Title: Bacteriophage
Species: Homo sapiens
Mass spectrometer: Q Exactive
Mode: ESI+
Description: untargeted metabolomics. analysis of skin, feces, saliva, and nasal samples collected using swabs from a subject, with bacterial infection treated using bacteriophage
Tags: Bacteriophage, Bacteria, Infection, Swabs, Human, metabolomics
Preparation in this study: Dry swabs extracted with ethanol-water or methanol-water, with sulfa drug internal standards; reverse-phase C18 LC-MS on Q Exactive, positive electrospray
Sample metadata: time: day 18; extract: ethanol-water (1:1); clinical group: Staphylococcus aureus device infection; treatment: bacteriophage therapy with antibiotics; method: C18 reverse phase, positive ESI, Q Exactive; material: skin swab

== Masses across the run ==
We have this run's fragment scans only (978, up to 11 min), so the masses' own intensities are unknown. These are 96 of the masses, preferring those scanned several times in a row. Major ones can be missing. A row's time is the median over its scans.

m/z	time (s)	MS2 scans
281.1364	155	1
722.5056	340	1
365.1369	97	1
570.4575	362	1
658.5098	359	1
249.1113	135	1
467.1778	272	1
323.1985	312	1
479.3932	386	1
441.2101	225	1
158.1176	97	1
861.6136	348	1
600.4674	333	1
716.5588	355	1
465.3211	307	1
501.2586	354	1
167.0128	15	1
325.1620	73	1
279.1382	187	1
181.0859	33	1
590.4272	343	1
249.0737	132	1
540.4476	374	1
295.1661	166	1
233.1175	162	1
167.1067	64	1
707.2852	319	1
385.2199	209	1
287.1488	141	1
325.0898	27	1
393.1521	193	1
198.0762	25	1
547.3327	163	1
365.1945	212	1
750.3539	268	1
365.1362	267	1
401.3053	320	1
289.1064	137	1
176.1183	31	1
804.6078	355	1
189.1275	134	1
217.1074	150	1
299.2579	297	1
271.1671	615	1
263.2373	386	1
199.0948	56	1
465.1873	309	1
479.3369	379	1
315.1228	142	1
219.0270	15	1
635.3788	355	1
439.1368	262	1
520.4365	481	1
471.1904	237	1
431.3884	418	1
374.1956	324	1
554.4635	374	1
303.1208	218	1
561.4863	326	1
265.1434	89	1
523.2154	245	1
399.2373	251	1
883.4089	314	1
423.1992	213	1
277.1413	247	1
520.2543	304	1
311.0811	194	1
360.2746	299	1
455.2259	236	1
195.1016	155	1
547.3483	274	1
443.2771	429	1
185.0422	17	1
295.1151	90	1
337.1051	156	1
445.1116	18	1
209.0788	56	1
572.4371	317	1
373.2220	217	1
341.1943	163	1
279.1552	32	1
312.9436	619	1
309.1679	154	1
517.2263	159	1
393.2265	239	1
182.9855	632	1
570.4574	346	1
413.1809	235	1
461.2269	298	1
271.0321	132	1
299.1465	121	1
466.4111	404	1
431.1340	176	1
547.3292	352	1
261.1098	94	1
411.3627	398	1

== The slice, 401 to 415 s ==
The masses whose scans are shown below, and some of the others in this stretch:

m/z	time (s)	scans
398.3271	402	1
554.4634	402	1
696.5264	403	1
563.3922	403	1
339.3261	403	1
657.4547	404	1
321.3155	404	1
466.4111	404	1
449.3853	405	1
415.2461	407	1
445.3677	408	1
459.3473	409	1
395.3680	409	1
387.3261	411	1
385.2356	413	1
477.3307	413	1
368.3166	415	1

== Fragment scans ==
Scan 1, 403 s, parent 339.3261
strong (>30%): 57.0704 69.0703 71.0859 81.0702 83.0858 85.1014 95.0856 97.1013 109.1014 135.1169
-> Likely formula C22H44O3 ([M+H-H2O]+, ion C22H43O2+). Confidence 0.83. Class: Fatty Acyls.
Fragment ions:
57.0704: C4H9+
69.0703: C5H9+
71.0859: C5H11+
81.0702: C6H9+
83.0858: C6H11+
85.1014: C6H13+
95.0856: C7H11+
97.1013: C7H13+
109.1014: C8H13+
135.1169: C10H15+

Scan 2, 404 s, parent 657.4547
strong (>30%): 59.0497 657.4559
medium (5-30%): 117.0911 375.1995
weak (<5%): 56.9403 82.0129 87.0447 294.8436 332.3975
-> [M+Na]+ of C34H66O10; a weak lead is CCCCCCCCC=CCCCCCCCC(=O)OCCOCCOCCOCCOCCOCCOCCOCCO or something close to it. Confidence 0.51. Class: Fatty Acyls. Another ion of the same compound would help confirm this.
Fragment ions:
59.0497: C3H7O+
87.0447: C4H7O2+
117.0911: C6H13O2+
375.1995: C16H32NaO8+
657.4559: C34H66NaO10+ (precursor)

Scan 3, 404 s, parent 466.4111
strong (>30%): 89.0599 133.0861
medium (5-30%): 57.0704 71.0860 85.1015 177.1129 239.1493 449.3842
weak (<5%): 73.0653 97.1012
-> [M+NH4]+ of C25H52O6; a weak lead is CCCCCCCCCCCCCCCOCCOCCOCCOCCOCCO or something close to it. Confidence 0.55. Class: Organooxygen compounds.
Fragment ions:
57.0704: C4H9+
71.0860: C5H11+
73.0653: C4H9O+
85.1015: C6H13+
97.1012: C7H13+
239.1493: C10H23O6+
449.3842: C25H53O6+ loss of NH3

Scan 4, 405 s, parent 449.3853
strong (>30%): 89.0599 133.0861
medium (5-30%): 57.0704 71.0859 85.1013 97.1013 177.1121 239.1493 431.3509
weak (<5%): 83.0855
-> Appears at about the same time as scan 3, and the two masses fit one molecule, C25H52O6, as [M+NH4]+ there and [M+H]+ here. [M+H]+ of C25H52O6; a weak lead is CCCCCCCCCCCCCCCOCCOCCOCCOCCOCCO or something close to it. Confidence 0.61. Class: Organooxygen compounds.
Fragment ions:
57.0704: C4H9+
71.0859: C5H11+
83.0855: C6H11+
85.1013: C6H13+
97.1013: C7H13+
239.1493: C10H23O6+

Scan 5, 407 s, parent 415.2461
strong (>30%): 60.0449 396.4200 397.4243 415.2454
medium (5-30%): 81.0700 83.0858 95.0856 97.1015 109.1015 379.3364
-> Low-mass fragments fit 109.1015 C8H13+, 97.1015 C7H13+, 95.0856 C7H11+, 83.0858 C6H11+, 81.0700 C6H9+, 60.0449 C2H6NO+. Formula: undetermined. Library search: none.

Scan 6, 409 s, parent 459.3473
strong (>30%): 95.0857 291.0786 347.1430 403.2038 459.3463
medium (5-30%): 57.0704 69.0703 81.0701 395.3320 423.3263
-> Ion formula C29H47O4+; adduct and structure open. A better scan would help confirm this. Confidence 0.98.
Fragment ions:
57.0704: C4H9+
69.0703: C5H9+
81.0701: C6H9+
95.0857: C7H11+
395.3320: C28H43O+ loss of CH2O2 + H2O
423.3263: C29H43O2+ loss of 2 H2O
459.3463: C29H47O4+ (precursor)

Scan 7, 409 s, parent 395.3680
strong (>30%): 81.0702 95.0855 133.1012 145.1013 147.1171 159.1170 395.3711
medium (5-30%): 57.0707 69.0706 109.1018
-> Tentative formulas, best first: C29H47+, score 0.76. Under C29H47+: peaks explained: 159.1170 C12H15+, 147.1171 C11H15+, 145.1013 C11H13+, 133.1012 C10H13+, 109.1018 C8H13+, 95.0855 C7H11+, 81.0702 C6H9+, 69.0706 C5H9+, 57.0707 C4H9+. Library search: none.

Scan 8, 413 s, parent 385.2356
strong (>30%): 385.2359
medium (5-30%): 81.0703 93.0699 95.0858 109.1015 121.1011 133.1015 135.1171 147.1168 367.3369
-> Likely formula C22H34O4 ([M+Na]+, ion C22H34NaO4+). Confidence 0.83.
Fragment ions:
81.0703: C6H9+
93.0699: C7H9+
95.0858: C7H11+
109.1015: C8H13+
121.1011: C9H13+
133.1015: C10H13+
135.1171: C10H15+
147.1168: C11H15+
385.2359: C22H34NaO4+ (precursor)
Candidates for C22H34O4 [M+Na]+, with the chance of each:
Diheptyl phthalate, CCCCCCCOC(=O)c1ccccc1C(=O)OCCCCCCC, p=11%
diheptyl benzene-1,4-dicarboxylate, CCCCCCCOC(=O)c1ccc(C(=O)OCCCCCCC)cc1, p=8%
Diisoheptyl phthalate, CC(C)CCCCOC(=O)c1ccccc1C(=O)OCCCCC(C)C, p=4%
something else, p=77%

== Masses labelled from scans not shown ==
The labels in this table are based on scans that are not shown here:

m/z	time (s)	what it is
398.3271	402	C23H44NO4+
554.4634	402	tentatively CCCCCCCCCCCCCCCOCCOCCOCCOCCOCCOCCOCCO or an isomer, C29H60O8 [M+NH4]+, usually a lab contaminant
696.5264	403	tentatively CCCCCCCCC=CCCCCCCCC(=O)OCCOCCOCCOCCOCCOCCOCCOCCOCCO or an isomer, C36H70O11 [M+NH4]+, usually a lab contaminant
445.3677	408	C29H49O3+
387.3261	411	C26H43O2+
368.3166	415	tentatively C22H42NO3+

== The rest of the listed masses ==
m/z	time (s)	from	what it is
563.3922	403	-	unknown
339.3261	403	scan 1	probably C22H44O3 [M+H-H2O]+
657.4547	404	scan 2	tentatively CCCCCCCCC=CCCCCCCCC(=O)OCCOCCOCCOCCOCCOCCOCCOCCO or an isomer, C34H66O10 [M+Na]+, usually a lab contaminant
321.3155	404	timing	probably [M+H-2H2O]+ of the molecule that gives 339.3261 (C22H44O3)
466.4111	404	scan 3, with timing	probably [M+NH4]+ of the molecule that gives 449.3853 (tentatively CCCCCCCCCCCCCCCOCCOCCOCCOCCOCCO or an isomer), usually a lab contaminant
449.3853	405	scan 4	tentatively CCCCCCCCCCCCCCCOCCOCCOCCOCCOCCO or an isomer, C25H52O6 [M+H]+, usually a lab contaminant
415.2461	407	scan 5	unknown
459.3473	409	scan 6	probably C29H47O4+
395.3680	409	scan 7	unknown
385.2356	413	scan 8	probably C22H34O4 [M+Na]+
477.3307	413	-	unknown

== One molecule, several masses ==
- At 403 s, 2 masses probably come from one molecule, C22H44O3: 339.3261 [M+H-H2O]+ and 321.3155 [M+H-2H2O]+.
- At 405 s, 2 masses probably come from one molecule, tentatively CCCCCCCCCCCCCCCOCCOCCOCCOCCOCCO or an isomer (C25H52O6), usually a lab contaminant: 449.3853 [M+H]+ and 466.4111 [M+NH4]+.